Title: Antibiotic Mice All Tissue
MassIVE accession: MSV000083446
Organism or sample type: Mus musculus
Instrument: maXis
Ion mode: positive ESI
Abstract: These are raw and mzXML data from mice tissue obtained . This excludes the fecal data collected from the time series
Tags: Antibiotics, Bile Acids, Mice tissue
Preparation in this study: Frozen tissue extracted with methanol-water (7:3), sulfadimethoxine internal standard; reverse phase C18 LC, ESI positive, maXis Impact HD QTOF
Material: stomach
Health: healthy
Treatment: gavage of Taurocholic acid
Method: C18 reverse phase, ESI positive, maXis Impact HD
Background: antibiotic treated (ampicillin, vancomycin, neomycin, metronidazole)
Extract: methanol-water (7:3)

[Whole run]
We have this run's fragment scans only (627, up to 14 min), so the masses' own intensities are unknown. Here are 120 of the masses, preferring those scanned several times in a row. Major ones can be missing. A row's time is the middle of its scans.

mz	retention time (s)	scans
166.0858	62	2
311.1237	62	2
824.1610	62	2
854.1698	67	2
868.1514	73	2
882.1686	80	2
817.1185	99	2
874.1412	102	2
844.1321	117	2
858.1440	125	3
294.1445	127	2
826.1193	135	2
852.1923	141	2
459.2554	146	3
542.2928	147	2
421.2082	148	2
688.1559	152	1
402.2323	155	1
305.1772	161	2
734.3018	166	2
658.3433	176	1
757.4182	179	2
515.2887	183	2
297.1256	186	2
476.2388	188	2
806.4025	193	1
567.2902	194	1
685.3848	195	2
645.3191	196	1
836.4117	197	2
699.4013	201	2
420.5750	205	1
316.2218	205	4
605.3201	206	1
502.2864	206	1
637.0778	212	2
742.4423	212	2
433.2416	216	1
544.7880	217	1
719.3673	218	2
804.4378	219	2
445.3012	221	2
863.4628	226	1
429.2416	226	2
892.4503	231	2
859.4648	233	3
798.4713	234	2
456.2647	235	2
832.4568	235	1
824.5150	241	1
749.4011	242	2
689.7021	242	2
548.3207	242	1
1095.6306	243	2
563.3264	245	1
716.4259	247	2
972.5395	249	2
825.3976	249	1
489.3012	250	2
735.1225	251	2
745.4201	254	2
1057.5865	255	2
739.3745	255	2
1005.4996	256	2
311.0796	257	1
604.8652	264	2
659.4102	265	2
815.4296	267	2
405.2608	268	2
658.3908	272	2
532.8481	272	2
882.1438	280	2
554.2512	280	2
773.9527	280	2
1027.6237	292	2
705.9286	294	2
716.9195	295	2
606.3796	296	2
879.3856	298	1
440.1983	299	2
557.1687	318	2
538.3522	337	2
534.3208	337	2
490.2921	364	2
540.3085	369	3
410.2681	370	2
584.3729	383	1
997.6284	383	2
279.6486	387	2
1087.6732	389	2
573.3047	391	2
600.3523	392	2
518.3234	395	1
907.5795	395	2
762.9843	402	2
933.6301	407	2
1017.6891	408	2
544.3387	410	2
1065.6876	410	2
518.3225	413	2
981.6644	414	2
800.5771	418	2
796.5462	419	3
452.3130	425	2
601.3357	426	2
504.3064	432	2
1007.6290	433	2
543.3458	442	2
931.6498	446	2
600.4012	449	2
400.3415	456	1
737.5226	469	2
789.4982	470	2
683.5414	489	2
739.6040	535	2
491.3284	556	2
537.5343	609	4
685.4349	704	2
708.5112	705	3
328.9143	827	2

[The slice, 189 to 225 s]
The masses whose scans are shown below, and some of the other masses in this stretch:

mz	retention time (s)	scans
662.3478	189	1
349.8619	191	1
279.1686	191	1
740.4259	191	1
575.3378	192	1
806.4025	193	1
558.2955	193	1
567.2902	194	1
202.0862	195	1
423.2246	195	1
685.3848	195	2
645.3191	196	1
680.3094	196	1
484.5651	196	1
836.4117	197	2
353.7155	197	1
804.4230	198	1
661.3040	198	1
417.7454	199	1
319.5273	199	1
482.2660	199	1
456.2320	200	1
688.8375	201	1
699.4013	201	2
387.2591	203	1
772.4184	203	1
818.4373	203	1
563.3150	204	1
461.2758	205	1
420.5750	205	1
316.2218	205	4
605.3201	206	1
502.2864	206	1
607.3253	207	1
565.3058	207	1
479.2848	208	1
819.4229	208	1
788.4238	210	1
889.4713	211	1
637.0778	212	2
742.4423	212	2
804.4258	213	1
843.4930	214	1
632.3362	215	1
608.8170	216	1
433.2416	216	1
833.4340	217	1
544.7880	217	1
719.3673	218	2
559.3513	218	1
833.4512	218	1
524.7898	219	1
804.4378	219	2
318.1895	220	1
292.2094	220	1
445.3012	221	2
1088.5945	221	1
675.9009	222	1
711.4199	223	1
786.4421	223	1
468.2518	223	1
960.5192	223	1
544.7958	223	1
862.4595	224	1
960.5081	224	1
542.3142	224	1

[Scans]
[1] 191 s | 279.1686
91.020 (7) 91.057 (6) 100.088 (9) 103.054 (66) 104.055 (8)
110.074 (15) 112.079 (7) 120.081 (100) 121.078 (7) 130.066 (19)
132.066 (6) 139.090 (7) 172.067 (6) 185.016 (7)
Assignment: Ion C15H23N2O3+, likely [M+H]+ of C15H22N2O3; structure open. Estimated probability 0.91. Class: Carboxylic acids and derivatives.
Assigned peaks:
103.054 C8H7+
120.081 C8H10N+
130.066 C9H8N+
132.066 C5H10NO3+

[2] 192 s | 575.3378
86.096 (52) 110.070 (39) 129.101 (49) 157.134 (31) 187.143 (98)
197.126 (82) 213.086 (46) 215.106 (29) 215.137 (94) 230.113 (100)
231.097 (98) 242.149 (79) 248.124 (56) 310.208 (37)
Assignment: Ion C25H47N6O9+, likely [M+H]+ of C25H46N6O9; structure open. Estimated probability 0.92.
Assigned peaks:
86.096 C5H12N+
110.070 C5H8N3+
157.134 C8H17N2O+
187.143 C9H19N2O2+
197.126 C8H15N5O+•
213.086 C9H13N2O4+
215.106 C14H15O2+
230.113 C9H16N3O4+
242.149 C11H20N3O3+
248.124 C9H18N3O5+
310.208 C11H28N5O5+

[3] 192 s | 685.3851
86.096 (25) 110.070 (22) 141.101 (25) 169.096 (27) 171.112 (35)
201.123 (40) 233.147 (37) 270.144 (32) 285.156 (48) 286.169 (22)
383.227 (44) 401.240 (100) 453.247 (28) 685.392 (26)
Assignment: Small ions: 86.096 C5H12N+. Possible markers: 86.096 (leucine or isoleucine immonium).

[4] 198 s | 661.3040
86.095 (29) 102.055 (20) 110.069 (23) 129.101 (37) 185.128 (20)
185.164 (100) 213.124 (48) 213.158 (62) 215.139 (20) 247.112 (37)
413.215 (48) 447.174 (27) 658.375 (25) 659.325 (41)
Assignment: Tentative composition C30H46N4NaO11+. Another ion of the same compound would help confirm this. Estimated probability 0.68.
Assigned peaks:
86.095 C5H12N+
102.055 C4H8NO2+
110.069 C3H9N3Na+
185.128 C9H17N2O2+
185.164 C10H21N2O+
247.112 C18H15O+

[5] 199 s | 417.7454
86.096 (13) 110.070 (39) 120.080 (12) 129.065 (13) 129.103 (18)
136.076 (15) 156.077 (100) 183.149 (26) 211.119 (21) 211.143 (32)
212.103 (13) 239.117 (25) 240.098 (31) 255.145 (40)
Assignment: Small ions: 129.065 C5H9N2O2+, 120.080 C8H10N+, 86.096 C5H12N+.

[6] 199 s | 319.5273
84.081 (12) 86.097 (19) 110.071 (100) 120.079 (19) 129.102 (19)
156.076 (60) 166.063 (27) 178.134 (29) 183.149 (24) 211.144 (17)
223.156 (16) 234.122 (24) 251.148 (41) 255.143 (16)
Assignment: Small ions: 86.097 C5H12N+, 84.081 C5H10N+. Possible markers: 86.097 (leucine or isoleucine immonium).

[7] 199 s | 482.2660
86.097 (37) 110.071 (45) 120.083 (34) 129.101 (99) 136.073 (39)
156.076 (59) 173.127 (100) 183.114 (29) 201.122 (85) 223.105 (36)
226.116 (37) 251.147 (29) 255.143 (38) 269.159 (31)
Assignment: Small ions: 86.097 C5H12N+. Possible markers: 86.097 (leucine or isoleucine immonium).

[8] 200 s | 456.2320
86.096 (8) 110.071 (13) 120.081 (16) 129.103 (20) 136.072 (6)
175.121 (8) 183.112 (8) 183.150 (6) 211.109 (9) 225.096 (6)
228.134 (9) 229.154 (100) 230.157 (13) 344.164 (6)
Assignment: Small ions: 120.081 C8H10N+, 86.096 C5H12N+. Possible markers: 120.081 (phenylalanine immonium).

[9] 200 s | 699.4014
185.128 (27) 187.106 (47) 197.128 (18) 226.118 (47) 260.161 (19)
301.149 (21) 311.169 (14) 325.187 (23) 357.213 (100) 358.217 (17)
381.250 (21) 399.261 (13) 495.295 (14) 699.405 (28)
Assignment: Not annotated.

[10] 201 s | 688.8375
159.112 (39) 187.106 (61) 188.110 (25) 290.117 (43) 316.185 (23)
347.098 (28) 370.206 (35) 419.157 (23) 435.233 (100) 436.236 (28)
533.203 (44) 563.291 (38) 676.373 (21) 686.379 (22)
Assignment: No annotation.

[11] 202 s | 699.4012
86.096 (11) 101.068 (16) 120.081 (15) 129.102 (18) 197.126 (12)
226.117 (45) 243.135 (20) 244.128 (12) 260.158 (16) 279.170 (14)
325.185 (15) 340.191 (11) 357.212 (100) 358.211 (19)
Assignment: Tentative composition C31H55N8O10+. Estimated probability 0.54.
Ranked candidates for C31H54N8O10 [M+H]+:
CCC(C)C(NC(=O)C(CCC(N)=O)NC(=O)C1CCCN1)C(=O)NC(C(=O)NC(CC(C)C)C(=O)NC(C)C(=O)NCC(=O)O)C(C)O (0.08)
CCC(C)C(NC(=O)C(CC(=O)O)NC(=O)C(N)CCCCN)C(=O)NC(CCC(N)=O)C(=O)N1CCCC1C(=O)NC(C(=O)O)C(C)C (in silico) (0.06)
not listed (0.86)
Assigned peaks:
86.096 C5H12N+
120.081 C8H10N+
279.170 C15H23N2O3+
358.211 C20H28N3O3+

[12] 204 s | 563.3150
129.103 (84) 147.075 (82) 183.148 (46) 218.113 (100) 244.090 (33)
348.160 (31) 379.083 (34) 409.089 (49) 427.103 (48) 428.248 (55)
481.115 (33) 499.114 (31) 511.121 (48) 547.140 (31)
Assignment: Small ions: 147.075 C5H11N2O3+.

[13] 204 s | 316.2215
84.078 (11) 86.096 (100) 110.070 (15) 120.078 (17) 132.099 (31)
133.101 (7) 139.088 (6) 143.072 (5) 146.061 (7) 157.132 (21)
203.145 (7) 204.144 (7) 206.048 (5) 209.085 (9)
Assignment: Tentative composition C15H30N3O4+. A better scan would help confirm this. Estimated probability 0.77.
Assigned peaks:
86.096 C5H12N+
110.070 C5H8N3+
146.061 C9H8NO+

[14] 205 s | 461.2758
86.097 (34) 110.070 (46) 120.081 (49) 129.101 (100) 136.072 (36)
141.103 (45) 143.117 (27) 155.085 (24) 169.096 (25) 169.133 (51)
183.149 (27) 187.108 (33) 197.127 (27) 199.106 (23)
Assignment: Tentative formulas, best first: C24H37N4O5+ 0.09. Small ions: 155.085 C12H11+, 141.103 C7H13N2O+, 120.081 C8H10N+, 86.097 C5H12N+. Possible markers: 120.081 (phenylalanine immonium), 86.097 (leucine or isoleucine immonium).

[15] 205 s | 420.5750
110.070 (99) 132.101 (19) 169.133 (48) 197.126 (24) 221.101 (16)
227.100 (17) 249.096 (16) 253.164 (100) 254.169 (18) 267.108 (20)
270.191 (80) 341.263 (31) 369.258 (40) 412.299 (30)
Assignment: Not annotated.

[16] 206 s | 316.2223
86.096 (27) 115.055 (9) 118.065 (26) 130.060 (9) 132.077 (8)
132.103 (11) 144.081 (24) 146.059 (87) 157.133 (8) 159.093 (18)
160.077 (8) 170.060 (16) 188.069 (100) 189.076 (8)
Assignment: Tentative composition C15H30N3O4+. Estimated probability 0.78.
Assigned peaks:
86.096 C5H12N+
115.055 C9H7+
118.065 C8H8N+
130.060 C4H8N3O2+
132.077 C4H10N3O2+
144.081 C10H10N+
146.059 C9H8NO+
157.133 C8H17N2O+
160.077 C10H10NO+
170.060 C11H8NO+

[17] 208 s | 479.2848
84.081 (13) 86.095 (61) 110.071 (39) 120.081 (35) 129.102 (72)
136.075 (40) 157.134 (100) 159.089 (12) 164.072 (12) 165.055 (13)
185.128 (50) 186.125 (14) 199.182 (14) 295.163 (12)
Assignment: Small ions: 120.081 C8H10N+, 86.095 C5H12N+, 84.081 C5H10N+. Possible markers: 120.081 (phenylalanine immonium), 86.095 (leucine or isoleucine immonium).

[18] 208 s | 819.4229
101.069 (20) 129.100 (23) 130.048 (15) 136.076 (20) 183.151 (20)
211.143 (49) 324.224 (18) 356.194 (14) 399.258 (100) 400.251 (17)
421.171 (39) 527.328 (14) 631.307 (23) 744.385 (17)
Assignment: Small ions: 136.076 C8H10NO+. Possible markers: 136.076 (tyrosine immonium).

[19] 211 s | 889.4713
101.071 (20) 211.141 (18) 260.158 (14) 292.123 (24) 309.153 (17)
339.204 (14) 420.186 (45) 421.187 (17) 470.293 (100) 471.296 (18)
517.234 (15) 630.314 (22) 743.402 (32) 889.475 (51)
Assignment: Small ions: 101.071 C4H9N2O+.

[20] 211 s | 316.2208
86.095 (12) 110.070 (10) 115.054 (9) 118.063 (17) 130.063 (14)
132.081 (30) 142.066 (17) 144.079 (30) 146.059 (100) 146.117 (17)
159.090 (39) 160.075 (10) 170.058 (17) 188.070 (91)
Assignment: Tentative composition C15H30N3O4+. A better scan would help confirm this. Estimated probability 0.66.
Assigned peaks:
86.095 C5H12N+
110.070 C5H8N3+
115.054 C9H7+
132.081 C9H10N+
142.066 C10H8N+
146.059 C9H8NO+
146.117 C7H16NO2+
159.090 C10H11N2+
160.075 C10H10NO+
170.058 C11H8NO+

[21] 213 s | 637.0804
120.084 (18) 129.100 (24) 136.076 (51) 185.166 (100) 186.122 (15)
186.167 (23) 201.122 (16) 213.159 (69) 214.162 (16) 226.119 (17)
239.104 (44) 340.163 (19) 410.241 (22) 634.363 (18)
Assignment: Unknown.

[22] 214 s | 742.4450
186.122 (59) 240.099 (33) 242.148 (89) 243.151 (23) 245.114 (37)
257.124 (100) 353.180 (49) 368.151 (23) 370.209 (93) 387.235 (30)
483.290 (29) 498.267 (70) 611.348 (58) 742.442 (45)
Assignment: Ion C33H60N9O10+, likely [M+H]+ of C33H59N9O10; structure open. Estimated probability 0.83.
Assigned peaks:
611.348 C27H47N8O8+
742.442 C33H60N9O10+ precursor

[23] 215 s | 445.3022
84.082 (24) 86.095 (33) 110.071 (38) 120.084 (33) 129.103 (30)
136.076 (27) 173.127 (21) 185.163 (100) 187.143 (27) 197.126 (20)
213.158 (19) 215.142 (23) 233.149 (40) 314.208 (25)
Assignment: Small ions: 86.095 C5H12N+, 84.082 C5H10N+. Possible markers: 86.095 (leucine or isoleucine immonium), 84.082 (lysine or pipecolate immonium).

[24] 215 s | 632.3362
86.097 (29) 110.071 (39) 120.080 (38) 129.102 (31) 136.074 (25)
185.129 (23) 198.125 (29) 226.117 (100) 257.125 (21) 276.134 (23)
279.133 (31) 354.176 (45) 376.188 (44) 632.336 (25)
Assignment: Small ions: 120.080 C8H10N+, 86.097 C5H12N+. Possible markers: 120.080 (phenylalanine immonium), 86.097 (leucine or isoleucine immonium).

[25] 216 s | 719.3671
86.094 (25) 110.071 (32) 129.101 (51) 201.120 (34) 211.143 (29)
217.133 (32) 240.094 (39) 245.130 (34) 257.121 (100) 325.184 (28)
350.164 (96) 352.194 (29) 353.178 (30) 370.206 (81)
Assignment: No confident match or formula.

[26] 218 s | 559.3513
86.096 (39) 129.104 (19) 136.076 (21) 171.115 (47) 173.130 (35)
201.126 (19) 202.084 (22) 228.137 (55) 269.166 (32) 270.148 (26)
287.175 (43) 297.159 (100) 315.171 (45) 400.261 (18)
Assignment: Small ions: 136.076 C8H10NO+, 86.096 C5H12N+. Possible markers: 136.076 (tyrosine immonium).

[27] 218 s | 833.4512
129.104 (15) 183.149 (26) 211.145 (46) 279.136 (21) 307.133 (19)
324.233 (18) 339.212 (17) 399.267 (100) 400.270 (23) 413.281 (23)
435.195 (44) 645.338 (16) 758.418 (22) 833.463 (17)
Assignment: Losses from the precursor: C2H5NO2 to 758.418.

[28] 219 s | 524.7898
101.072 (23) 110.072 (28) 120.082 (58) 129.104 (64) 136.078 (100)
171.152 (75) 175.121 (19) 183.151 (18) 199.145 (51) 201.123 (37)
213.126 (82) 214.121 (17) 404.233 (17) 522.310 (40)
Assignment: Small ions: 120.082 C8H10N+, 101.072 C4H9N2O+. Possible markers: 120.082 (phenylalanine immonium).

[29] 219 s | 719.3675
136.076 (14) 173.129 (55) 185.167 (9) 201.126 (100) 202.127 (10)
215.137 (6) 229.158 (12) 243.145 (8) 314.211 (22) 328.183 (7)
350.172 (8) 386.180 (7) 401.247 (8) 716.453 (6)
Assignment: Small ions: 136.076 C8H10NO+.

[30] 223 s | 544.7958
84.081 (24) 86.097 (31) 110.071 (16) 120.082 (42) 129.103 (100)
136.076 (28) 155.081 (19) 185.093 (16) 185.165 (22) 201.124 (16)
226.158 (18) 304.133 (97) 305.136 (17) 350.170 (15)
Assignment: Small ions: 120.082 C8H10N+, 86.097 C5H12N+, 84.081 C5H10N+. Possible markers: 120.082 (phenylalanine immonium), 86.097 (leucine or isoleucine immonium), 84.081 (lysine or pipecolate immonium).

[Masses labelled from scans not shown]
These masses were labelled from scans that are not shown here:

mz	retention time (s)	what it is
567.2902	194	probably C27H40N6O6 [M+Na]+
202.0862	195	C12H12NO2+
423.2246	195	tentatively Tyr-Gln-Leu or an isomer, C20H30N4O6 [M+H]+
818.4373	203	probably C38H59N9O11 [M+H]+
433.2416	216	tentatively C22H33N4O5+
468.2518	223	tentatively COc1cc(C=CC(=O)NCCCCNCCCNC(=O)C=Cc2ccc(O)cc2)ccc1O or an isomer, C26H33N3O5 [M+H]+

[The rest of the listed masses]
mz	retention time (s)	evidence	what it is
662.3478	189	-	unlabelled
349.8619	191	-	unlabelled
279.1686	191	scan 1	probably C15H22N2O3 [M+H]+
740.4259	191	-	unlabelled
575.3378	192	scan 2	probably C25H46N6O9 [M+H]+
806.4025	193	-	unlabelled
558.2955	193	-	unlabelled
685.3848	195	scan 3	unlabelled
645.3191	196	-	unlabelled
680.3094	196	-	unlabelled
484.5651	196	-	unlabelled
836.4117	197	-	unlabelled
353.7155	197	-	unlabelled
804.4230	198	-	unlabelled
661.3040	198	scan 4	tentatively C30H46N4NaO11+
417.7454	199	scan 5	unlabelled
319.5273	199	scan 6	unlabelled
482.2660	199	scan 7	unlabelled
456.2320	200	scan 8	unlabelled
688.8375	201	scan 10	unlabelled
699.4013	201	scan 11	tentatively C31H55N8O10+
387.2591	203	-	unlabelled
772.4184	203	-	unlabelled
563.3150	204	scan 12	unlabelled
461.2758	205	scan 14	unlabelled
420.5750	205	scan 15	unlabelled
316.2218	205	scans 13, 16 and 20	tentatively C15H30N3O4+
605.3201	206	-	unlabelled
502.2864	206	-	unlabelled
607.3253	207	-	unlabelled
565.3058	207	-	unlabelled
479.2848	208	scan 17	unlabelled
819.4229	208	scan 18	unlabelled
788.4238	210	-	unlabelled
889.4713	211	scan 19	unlabelled
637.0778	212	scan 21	unlabelled
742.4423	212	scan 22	probably C33H59N9O10 [M+H]+
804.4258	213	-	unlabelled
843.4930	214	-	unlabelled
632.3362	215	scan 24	unlabelled
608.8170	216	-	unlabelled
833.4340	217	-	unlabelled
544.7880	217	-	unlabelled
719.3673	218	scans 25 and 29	unlabelled
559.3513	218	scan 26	unlabelled
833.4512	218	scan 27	unlabelled
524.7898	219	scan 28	unlabelled
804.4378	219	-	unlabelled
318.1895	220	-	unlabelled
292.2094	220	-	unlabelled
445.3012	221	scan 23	unlabelled
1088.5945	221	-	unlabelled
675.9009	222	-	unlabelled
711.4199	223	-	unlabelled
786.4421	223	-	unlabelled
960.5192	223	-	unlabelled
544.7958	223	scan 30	unlabelled
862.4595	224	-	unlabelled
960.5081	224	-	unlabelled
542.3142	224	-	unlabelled